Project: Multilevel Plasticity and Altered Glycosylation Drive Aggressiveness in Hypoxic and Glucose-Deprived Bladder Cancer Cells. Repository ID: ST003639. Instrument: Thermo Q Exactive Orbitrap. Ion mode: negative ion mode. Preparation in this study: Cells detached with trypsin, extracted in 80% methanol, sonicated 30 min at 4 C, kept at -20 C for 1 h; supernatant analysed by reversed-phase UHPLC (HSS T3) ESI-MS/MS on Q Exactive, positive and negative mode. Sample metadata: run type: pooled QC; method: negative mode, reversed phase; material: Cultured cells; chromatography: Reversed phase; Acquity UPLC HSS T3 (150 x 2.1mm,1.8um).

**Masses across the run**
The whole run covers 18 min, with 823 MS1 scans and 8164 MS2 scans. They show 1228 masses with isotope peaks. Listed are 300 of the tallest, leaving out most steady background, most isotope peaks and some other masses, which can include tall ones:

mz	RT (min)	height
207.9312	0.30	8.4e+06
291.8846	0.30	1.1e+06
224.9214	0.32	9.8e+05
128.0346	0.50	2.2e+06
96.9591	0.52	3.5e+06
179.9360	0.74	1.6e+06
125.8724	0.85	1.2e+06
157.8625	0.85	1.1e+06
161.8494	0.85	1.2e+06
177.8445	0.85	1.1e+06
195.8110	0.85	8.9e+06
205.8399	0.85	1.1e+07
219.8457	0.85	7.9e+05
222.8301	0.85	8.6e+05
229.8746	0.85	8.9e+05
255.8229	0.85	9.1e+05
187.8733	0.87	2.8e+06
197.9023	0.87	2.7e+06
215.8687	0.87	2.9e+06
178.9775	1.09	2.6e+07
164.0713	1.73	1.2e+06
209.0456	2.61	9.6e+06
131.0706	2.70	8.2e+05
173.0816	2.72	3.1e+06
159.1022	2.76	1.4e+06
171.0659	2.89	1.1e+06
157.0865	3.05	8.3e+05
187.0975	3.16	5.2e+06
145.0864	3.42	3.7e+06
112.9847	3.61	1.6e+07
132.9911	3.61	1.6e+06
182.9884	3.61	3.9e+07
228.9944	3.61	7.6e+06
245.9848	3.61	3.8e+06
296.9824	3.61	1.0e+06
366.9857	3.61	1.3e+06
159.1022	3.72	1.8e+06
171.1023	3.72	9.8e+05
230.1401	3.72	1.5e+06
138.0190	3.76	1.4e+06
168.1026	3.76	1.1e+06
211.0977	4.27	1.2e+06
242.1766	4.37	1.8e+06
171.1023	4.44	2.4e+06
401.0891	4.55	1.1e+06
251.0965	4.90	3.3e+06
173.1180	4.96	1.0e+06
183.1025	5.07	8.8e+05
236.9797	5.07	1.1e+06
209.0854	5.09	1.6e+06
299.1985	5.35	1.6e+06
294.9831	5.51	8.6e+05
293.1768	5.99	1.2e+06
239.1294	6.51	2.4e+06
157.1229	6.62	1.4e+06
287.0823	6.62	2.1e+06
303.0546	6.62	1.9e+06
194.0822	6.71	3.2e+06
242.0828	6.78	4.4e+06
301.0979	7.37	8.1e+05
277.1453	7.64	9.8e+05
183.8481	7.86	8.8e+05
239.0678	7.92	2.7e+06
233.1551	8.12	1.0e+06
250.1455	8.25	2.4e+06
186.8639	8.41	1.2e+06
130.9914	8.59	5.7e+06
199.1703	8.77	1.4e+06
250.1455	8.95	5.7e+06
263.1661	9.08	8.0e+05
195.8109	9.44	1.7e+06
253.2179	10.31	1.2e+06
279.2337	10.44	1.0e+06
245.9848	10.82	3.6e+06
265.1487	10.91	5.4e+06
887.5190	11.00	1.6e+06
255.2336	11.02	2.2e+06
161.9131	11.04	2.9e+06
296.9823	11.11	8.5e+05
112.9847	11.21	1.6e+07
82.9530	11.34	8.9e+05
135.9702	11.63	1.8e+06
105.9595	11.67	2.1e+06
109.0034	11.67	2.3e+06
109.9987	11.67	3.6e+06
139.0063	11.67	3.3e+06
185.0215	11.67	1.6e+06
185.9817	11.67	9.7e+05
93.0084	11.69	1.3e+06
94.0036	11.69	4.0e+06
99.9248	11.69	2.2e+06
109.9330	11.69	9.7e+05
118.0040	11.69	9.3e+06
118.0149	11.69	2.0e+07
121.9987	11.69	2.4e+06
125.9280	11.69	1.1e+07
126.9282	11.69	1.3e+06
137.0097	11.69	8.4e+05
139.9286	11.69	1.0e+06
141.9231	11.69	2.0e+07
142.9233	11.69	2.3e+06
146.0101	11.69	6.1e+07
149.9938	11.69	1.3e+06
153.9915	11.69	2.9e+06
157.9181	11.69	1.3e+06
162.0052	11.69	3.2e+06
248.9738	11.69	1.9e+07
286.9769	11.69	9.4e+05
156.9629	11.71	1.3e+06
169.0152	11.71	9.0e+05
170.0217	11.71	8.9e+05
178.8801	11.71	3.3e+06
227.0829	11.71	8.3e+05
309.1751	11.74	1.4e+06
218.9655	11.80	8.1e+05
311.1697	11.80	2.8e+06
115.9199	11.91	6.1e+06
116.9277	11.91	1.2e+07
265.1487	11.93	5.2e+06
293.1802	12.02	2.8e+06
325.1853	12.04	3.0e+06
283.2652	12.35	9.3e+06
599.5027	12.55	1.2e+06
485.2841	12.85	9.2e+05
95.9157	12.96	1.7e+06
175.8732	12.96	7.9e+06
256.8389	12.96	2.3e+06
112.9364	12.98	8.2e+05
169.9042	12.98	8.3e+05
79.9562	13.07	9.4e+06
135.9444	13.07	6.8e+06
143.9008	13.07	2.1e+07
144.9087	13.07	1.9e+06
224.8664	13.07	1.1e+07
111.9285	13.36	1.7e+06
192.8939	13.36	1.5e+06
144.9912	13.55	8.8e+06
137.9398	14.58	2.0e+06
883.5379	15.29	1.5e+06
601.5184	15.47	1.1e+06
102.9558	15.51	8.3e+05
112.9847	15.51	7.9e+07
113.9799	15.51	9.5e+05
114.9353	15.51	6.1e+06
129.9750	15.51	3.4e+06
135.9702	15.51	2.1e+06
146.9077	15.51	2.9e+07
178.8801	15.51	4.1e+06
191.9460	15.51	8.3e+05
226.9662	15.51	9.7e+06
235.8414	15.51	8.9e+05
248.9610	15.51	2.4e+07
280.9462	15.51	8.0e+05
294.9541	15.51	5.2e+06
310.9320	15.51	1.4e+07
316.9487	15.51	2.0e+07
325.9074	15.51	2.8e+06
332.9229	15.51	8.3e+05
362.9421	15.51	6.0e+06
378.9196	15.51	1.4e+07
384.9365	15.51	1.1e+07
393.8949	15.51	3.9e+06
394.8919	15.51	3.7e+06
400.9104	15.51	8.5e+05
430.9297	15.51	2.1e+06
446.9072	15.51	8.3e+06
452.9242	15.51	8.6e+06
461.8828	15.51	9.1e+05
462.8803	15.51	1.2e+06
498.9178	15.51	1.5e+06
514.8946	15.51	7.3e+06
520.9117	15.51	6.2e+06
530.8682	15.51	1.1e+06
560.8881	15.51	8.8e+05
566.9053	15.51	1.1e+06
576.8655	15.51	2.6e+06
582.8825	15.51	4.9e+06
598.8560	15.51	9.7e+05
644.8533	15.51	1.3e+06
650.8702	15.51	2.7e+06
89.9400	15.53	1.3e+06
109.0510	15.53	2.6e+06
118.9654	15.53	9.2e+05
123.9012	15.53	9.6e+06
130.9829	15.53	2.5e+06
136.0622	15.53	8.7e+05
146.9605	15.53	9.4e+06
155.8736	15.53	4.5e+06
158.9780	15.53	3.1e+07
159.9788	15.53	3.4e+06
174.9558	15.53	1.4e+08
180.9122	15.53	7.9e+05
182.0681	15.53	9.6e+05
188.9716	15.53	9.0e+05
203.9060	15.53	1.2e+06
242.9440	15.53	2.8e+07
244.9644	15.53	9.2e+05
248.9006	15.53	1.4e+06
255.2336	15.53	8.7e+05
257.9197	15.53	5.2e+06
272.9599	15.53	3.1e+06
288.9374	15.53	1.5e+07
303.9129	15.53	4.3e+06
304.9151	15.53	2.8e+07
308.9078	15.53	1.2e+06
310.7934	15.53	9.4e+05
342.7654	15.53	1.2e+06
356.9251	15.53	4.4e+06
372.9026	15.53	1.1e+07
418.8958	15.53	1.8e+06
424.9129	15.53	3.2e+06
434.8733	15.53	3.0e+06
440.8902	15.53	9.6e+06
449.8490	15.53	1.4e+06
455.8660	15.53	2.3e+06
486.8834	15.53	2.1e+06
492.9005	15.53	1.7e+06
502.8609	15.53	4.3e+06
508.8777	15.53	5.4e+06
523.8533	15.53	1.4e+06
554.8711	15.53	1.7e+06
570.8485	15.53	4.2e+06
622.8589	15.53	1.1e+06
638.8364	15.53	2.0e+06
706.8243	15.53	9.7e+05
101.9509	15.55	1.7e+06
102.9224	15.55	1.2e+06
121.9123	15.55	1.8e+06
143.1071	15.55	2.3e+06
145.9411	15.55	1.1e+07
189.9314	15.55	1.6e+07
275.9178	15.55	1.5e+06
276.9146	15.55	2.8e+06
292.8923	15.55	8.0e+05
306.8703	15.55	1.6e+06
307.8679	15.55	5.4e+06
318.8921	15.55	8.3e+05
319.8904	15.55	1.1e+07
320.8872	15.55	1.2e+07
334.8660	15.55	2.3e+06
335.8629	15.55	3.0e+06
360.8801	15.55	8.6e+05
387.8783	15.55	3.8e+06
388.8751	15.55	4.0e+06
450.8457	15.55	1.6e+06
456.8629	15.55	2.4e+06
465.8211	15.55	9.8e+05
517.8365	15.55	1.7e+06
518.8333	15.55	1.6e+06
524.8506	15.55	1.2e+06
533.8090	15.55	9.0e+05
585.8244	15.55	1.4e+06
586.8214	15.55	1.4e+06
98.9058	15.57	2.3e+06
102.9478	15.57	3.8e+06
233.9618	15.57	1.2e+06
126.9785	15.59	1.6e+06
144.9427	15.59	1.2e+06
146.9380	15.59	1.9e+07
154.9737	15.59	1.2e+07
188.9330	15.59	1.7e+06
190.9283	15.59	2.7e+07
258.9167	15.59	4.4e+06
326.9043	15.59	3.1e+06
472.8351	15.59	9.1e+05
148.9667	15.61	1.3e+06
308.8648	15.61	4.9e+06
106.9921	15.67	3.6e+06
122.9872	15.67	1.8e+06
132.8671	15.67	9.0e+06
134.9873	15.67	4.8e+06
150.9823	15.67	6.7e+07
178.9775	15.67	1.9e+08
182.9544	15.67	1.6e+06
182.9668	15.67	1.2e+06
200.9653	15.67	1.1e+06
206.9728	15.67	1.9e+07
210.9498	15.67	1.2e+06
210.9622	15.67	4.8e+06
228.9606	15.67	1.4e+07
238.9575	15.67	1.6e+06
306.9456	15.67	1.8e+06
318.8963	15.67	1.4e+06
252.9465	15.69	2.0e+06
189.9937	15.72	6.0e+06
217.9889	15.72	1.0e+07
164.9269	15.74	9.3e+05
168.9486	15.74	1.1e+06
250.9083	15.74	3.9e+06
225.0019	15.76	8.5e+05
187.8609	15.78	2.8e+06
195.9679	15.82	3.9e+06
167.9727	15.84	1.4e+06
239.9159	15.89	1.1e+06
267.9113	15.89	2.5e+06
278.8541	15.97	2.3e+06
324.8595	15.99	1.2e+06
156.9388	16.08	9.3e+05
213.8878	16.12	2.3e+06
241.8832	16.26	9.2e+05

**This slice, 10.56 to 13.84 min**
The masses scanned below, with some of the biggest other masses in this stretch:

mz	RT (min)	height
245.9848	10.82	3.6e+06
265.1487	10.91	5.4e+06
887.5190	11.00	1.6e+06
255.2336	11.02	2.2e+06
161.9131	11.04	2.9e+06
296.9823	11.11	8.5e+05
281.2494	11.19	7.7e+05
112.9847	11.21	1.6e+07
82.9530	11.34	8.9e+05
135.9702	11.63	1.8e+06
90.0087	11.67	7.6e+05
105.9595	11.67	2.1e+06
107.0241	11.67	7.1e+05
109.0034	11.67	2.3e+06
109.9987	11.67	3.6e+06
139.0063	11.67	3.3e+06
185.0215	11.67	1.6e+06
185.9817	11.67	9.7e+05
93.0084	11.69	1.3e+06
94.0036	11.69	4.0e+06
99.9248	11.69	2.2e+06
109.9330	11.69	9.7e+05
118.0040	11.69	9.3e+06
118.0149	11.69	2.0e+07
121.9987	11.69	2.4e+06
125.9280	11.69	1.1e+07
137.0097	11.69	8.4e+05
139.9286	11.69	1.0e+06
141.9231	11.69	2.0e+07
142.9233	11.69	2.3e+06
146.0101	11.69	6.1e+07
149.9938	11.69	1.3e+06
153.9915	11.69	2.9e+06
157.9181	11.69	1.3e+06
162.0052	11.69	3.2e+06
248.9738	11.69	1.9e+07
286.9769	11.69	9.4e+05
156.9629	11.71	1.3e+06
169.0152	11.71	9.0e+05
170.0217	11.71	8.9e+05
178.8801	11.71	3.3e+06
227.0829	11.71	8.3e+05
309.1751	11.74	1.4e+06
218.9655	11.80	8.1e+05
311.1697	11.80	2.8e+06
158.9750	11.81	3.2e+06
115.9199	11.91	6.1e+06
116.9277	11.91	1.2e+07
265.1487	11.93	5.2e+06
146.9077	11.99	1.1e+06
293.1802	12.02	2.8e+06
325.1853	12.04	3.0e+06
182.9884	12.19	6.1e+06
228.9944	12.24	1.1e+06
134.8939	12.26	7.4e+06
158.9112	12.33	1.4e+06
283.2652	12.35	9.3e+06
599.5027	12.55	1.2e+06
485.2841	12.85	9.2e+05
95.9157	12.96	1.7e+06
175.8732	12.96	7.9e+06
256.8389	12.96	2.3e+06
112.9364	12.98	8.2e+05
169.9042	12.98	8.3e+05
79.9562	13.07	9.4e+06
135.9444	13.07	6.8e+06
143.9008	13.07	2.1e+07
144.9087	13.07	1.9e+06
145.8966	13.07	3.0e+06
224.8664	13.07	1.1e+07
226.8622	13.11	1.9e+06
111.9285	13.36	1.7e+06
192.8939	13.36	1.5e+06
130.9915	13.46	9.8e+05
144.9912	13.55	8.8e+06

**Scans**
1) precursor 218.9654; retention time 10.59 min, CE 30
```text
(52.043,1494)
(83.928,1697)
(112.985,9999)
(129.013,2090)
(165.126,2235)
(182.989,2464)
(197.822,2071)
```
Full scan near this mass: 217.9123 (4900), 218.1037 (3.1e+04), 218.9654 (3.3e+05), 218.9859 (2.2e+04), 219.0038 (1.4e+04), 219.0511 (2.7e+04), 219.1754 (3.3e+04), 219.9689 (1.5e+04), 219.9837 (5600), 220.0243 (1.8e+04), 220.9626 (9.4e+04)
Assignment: Ion formula C3H2ClF6O2-; adduct and structure open. Another ion of the same compound would help confirm this.

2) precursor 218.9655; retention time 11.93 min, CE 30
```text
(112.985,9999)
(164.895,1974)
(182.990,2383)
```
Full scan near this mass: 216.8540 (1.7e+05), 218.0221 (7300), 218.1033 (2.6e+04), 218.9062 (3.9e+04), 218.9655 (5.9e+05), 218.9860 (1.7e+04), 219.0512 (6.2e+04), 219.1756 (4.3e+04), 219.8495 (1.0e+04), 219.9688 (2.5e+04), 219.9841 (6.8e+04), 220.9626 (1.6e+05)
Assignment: Likely inorganic or metal-containing ion. Confidence 0.80.

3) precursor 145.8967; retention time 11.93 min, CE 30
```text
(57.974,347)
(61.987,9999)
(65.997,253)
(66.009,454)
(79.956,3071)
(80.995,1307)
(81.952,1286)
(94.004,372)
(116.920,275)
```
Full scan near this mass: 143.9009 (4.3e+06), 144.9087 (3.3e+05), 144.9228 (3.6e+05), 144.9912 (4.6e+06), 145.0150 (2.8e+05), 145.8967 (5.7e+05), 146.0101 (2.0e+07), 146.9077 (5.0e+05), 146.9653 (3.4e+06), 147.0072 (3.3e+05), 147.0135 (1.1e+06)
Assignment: Likely inorganic or metal-containing ion. Confidence 0.80. The spectrum may be mixed.

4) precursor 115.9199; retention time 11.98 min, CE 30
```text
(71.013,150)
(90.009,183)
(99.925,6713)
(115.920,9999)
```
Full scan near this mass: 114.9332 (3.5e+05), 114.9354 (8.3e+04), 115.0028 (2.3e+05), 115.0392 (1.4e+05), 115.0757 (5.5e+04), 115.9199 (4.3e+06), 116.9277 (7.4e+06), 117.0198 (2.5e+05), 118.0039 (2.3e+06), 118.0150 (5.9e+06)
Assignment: Likely inorganic or metal-containing ion. Confidence 0.80.

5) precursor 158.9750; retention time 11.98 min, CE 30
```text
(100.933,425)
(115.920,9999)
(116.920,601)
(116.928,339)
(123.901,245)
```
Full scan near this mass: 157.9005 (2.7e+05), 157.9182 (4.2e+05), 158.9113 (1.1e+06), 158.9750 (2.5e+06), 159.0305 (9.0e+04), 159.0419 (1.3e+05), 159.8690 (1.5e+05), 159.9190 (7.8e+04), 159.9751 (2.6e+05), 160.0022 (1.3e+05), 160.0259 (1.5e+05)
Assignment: Likely inorganic or metal-containing ion. Confidence 0.80.

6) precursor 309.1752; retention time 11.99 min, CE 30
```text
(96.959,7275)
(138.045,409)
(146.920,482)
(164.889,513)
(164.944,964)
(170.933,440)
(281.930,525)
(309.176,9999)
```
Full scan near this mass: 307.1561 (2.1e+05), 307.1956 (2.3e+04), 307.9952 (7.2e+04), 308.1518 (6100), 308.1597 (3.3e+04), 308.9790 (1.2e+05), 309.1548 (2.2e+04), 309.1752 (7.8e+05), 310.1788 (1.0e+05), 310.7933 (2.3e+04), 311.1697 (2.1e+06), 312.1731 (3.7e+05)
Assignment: Best ion formula, uncertain: C14H29O5S-. A better scan would help confirm this.

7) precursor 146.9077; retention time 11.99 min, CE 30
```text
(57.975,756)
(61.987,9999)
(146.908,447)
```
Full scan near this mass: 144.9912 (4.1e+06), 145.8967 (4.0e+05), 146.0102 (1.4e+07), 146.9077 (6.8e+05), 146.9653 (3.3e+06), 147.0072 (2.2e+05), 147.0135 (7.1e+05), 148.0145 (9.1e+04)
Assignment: Likely inorganic or metal-containing ion. A better scan would help confirm this. Confidence 0.78. The spectrum may be mixed.

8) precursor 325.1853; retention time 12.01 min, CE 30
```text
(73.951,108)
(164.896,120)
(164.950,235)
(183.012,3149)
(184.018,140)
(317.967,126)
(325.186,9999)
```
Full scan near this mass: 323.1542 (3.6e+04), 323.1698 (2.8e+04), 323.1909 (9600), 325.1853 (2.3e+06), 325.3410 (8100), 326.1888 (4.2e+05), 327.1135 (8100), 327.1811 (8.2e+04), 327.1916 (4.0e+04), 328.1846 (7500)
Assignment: Tentatively Dodecylbenzenesulfonic acid, CCCCCCCCCCCCc1ccc(S(=O)(=O)O)cc1 or a related isomer (C18H30O3S, [M-H]-). Confidence 0.63.
Peaks: 183.012 C8H7O3S- | 325.186 C18H29O3S- (precursor)

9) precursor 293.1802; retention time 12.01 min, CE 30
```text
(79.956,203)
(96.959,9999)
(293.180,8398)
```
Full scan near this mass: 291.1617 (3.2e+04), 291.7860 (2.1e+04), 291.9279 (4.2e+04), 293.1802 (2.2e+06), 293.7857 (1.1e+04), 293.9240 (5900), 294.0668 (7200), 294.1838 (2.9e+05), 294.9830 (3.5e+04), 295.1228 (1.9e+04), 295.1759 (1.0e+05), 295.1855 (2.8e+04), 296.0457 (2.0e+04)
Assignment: Ion formula C14H29O4S-; adduct and structure open. A better scan would help confirm this.

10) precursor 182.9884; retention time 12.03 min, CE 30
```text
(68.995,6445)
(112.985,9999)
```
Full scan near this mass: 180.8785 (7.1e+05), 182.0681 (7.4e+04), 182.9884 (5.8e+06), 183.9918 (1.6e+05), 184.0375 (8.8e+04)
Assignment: Ion formula C3HF6O2-; adduct and structure open. A better scan would help confirm this.

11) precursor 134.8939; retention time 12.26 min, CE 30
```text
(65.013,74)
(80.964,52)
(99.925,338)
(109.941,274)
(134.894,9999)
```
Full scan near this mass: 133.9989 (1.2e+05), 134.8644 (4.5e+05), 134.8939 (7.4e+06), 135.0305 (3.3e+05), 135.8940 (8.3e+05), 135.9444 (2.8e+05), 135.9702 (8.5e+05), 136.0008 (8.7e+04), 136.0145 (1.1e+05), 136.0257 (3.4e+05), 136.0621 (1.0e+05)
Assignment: Likely inorganic or metal-containing ion. Confidence 0.80.

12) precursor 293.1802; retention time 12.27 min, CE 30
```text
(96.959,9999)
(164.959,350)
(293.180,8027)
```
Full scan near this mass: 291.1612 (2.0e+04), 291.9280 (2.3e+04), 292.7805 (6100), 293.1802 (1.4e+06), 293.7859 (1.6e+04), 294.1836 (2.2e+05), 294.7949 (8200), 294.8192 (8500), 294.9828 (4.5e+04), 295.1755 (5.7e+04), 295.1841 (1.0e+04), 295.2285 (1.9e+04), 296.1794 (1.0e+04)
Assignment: Best ion formula, uncertain: C14H29O4S-.

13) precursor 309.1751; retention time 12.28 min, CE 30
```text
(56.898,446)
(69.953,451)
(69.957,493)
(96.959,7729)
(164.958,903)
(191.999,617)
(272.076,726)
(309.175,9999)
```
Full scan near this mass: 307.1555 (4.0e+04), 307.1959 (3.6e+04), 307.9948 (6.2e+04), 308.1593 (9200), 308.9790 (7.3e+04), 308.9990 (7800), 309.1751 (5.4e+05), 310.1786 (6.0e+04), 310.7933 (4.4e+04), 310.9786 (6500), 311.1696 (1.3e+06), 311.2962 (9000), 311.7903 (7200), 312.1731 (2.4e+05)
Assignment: Best ion formula, uncertain: C14H29O5S-. A better scan would help confirm this.

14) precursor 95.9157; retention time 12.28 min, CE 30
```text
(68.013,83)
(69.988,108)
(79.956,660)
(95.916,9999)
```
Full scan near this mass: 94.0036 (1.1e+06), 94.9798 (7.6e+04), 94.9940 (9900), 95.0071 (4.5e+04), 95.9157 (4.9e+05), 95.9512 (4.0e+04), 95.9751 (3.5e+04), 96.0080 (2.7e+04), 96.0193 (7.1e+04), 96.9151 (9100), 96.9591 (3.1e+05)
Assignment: Likely inorganic or metal-containing ion. A better scan would help confirm this. Confidence 0.78.

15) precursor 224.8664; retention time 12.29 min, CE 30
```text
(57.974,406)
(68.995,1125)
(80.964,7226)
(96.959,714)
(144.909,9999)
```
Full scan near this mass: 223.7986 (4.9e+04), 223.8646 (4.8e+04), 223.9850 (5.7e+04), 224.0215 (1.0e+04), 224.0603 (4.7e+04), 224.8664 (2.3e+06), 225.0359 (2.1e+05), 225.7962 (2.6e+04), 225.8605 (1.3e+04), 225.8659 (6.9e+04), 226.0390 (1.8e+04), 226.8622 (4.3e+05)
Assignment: Likely inorganic or metal-containing ion. Confidence 0.80.

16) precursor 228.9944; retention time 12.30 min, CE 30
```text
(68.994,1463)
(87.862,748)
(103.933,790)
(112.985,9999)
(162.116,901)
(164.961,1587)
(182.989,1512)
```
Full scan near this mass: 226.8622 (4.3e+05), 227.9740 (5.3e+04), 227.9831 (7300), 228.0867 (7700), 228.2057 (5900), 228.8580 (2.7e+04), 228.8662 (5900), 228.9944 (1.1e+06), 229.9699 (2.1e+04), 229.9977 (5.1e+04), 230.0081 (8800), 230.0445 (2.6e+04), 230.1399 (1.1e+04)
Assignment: Ion formula C4H3F6O4-; adduct and structure open. A better scan would help confirm this.

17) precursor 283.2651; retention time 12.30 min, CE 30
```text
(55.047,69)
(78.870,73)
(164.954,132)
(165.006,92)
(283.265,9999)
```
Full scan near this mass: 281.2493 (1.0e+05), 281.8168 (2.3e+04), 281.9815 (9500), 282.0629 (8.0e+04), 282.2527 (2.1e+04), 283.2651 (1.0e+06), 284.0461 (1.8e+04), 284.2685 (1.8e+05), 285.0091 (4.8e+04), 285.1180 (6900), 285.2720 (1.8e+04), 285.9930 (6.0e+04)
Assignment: Best ion formula, uncertain: C18H35O2-. A better scan would help confirm this.

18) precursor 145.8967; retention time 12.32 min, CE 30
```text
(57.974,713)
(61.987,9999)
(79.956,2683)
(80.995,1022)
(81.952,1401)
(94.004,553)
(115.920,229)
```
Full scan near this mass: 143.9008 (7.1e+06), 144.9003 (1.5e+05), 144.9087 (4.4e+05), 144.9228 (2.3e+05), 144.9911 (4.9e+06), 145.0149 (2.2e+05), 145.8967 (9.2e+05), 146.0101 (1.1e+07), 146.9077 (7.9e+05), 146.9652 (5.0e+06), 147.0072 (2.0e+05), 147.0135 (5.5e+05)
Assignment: Likely inorganic or metal-containing ion. Confidence 0.80. The spectrum may be mixed.

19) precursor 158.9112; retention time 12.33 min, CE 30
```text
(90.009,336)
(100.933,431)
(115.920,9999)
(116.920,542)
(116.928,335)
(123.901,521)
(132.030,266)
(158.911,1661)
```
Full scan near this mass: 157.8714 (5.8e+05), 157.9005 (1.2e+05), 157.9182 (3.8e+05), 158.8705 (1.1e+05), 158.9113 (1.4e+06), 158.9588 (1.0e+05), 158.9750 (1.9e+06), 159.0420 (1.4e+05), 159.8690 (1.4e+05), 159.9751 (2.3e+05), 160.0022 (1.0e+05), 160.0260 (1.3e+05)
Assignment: Likely inorganic or metal-containing ion. Confidence 0.80. The spectrum may be mixed.

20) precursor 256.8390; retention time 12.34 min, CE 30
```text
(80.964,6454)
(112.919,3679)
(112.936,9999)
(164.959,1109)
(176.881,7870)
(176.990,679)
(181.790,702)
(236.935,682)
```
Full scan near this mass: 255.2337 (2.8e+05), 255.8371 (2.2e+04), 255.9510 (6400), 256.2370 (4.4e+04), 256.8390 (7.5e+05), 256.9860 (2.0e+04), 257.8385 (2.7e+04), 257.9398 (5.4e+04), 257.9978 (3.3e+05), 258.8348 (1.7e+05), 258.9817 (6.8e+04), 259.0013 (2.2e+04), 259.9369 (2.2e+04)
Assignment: Likely inorganic or metal-containing ion. Confidence 0.80.

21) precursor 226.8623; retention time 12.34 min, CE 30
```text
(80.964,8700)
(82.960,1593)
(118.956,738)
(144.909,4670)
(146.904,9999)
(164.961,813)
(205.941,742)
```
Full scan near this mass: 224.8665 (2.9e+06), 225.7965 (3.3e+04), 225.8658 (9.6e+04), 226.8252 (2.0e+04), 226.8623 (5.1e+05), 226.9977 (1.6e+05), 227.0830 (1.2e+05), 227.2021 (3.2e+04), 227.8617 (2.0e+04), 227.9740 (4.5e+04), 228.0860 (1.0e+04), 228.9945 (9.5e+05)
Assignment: Likely inorganic or metal-containing ion. Confidence 0.80.

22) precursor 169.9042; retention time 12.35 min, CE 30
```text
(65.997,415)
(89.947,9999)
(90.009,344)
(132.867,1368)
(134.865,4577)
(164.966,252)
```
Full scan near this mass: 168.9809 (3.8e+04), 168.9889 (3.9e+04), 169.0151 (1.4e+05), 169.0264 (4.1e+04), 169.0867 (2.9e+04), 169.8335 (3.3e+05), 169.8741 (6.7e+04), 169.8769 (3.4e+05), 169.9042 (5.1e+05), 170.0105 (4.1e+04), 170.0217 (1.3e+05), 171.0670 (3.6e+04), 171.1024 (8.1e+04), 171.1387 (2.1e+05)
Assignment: Likely inorganic or metal-containing ion. Confidence 0.80. The spectrum may be mixed.

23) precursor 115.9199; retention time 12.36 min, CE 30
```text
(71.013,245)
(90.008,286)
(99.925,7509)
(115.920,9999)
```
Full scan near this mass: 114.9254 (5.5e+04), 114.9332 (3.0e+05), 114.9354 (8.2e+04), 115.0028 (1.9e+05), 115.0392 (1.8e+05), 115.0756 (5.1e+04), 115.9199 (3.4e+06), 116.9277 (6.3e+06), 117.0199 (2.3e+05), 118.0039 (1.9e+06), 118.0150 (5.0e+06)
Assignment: Likely inorganic or metal-containing ion. Confidence 0.80.

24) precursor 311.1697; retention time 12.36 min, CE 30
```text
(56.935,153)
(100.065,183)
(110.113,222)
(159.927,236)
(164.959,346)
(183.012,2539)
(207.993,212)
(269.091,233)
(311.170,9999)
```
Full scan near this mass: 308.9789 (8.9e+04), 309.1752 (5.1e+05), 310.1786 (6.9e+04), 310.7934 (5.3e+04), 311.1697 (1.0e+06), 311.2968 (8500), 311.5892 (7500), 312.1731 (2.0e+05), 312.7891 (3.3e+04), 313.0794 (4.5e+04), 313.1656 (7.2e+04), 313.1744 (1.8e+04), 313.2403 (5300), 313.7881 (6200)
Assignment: Best ion formula, uncertain: C17H27O3S-. A better scan would help confirm this.

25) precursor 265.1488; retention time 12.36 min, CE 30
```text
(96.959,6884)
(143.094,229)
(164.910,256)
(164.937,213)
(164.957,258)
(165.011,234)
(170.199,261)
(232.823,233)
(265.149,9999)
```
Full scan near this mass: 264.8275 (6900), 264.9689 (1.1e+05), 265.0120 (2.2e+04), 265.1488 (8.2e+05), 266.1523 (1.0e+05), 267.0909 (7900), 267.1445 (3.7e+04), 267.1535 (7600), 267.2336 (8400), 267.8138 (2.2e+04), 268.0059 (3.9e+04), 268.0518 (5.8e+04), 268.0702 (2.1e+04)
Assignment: Ion formula C12H25O4S-; adduct and structure open. A better scan would help confirm this.

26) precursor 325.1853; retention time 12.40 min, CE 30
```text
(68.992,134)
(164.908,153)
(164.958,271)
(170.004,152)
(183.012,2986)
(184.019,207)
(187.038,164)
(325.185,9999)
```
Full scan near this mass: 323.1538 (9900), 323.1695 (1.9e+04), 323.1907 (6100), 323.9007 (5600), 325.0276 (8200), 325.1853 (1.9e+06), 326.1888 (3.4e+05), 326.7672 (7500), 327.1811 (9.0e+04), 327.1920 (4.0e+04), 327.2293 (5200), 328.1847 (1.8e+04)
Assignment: C18H29O3S-; most likely C18H30O3S as [M-H]-. No structure assigned. Confidence 0.89. Likely class: Benzene and substituted derivatives. A better scan would help confirm this.
Peaks: 183.012 C8H7O3S- | 325.185 C18H29O3S- (precursor)
Structure candidates for C18H30O3S [M-H]-, most likely first: Dodecylbenzenesulfonic acid, CCCCCCCCCCCCc1ccc(S(=O)(=O)O)cc1 (0.44) | 4-dodecan-3-ylbenzenesulfonic acid, CCCCCCCCCC(CC)c1ccc(S(=O)(=O)O)cc1 (0.11) | other (0.45)

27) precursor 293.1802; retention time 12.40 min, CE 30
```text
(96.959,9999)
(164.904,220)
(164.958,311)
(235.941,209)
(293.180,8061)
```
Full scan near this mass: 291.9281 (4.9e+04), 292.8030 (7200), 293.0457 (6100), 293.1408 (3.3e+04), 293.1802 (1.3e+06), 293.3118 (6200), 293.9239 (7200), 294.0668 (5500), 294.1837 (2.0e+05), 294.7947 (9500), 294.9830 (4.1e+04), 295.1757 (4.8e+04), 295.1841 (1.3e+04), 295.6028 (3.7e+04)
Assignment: Ion formula C14H29O4S-; adduct and structure open. A better scan would help confirm this.

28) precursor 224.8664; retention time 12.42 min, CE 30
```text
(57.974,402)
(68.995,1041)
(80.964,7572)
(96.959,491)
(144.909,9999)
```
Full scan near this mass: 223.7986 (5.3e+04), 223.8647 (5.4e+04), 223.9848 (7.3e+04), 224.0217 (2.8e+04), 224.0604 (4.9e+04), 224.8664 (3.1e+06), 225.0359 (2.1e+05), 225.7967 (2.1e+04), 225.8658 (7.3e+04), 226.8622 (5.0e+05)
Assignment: Likely inorganic or metal-containing ion. Confidence 0.80.

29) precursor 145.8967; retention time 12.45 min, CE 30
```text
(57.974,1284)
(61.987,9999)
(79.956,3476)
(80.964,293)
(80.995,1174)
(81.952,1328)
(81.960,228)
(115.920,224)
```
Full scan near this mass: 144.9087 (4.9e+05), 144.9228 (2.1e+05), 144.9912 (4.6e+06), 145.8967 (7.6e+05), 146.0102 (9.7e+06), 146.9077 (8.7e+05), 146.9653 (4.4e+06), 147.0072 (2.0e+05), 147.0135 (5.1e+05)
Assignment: Likely inorganic or metal-containing ion. Confidence 0.80. The spectrum may be mixed.

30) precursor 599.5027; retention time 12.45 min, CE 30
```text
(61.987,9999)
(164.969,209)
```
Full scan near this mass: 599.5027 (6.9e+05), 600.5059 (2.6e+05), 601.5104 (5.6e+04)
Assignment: Likely inorganic or metal-containing ion. Confidence 0.65.

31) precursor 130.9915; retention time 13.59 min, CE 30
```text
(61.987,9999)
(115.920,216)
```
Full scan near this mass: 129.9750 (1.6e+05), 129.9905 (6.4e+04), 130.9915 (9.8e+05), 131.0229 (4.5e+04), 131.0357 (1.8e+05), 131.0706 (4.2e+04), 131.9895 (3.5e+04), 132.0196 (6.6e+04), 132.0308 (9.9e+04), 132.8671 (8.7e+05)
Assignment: Likely inorganic or metal-containing ion. A better scan would help confirm this. Confidence 0.71.

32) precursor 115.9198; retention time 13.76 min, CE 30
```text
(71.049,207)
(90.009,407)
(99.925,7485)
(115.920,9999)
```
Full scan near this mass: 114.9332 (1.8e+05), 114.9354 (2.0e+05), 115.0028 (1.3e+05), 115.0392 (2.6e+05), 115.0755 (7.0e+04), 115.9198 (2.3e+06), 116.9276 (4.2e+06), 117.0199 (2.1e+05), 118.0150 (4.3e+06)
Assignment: Likely inorganic or metal-containing ion. Confidence 0.80.

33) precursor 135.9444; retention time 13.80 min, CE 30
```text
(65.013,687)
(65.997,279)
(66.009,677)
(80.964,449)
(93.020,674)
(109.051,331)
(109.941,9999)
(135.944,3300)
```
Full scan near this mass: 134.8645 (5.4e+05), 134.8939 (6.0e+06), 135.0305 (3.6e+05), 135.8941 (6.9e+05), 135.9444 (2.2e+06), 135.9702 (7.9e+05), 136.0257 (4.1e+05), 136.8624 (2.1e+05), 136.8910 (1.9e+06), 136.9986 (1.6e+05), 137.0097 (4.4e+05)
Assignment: Likely inorganic or metal-containing ion. A better scan would help confirm this. Confidence 0.73. The spectrum may be mixed.

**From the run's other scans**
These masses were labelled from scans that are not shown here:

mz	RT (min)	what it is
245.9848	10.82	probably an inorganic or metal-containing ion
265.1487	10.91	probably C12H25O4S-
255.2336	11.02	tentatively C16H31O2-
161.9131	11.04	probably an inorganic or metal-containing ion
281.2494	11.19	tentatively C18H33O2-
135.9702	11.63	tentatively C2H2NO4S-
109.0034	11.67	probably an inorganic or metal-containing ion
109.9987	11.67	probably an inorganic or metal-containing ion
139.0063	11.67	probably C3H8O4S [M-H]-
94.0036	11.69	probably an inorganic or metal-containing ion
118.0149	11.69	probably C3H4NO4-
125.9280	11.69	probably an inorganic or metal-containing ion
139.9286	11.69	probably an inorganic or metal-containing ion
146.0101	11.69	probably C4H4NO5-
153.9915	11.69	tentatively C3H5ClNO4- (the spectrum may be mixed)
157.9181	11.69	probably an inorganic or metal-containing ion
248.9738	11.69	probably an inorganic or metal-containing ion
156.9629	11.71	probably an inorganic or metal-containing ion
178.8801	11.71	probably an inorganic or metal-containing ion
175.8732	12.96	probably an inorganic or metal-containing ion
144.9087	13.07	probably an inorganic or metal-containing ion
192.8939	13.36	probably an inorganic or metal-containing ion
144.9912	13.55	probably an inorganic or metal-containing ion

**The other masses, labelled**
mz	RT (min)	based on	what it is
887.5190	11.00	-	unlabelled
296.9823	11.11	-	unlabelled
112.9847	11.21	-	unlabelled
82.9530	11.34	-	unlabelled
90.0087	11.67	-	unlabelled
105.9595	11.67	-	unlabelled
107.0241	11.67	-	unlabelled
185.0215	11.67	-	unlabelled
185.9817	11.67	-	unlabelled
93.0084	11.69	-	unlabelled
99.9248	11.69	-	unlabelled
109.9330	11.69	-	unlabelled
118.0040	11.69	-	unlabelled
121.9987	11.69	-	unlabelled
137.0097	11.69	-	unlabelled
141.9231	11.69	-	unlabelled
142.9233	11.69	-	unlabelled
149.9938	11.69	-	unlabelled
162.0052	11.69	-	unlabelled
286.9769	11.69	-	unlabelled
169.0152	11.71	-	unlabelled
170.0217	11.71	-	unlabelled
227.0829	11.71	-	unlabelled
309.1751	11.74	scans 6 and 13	tentatively C14H29O5S-
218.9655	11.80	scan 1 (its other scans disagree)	probably C3H2ClF6O2-
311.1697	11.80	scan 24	tentatively C17H27O3S-
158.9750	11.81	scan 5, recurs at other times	probably an inorganic or metal-containing ion (perhaps background, or a peak's tail)
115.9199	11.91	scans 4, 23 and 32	probably an inorganic or metal-containing ion
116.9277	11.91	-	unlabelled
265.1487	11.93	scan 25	probably C12H25O4S-
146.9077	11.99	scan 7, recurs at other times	probably an inorganic or metal-containing ion (perhaps background, or a peak's tail)
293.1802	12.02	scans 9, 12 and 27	probably C14H29O4S-
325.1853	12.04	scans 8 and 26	tentatively Dodecylbenzenesulfonic acid or an isomer, C18H30O3S [M-H]-, usually a lab contaminant
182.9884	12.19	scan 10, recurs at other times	probably C3HF6O2- (perhaps background, or a peak's tail)
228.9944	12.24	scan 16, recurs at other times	probably C4H3F6O4- (perhaps background, or a peak's tail)
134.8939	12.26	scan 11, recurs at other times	probably an inorganic or metal-containing ion (perhaps background, or a peak's tail)
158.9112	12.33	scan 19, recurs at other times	probably an inorganic or metal-containing ion (perhaps background, or a peak's tail)
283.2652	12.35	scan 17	tentatively C18H35O2-
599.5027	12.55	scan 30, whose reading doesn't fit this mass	unlabelled
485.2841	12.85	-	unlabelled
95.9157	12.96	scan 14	probably an inorganic or metal-containing ion
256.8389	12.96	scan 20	probably an inorganic or metal-containing ion
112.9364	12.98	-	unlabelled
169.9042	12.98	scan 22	probably an inorganic or metal-containing ion
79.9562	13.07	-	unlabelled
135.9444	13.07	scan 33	probably an inorganic or metal-containing ion
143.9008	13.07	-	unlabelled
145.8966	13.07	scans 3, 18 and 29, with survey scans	probably an isotope peak of 143.9008
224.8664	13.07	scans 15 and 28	probably an inorganic or metal-containing ion
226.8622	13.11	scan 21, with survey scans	probably an isotope peak of 224.8664
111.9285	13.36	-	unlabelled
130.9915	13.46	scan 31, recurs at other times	probably an inorganic or metal-containing ion (perhaps background, or a peak's tail)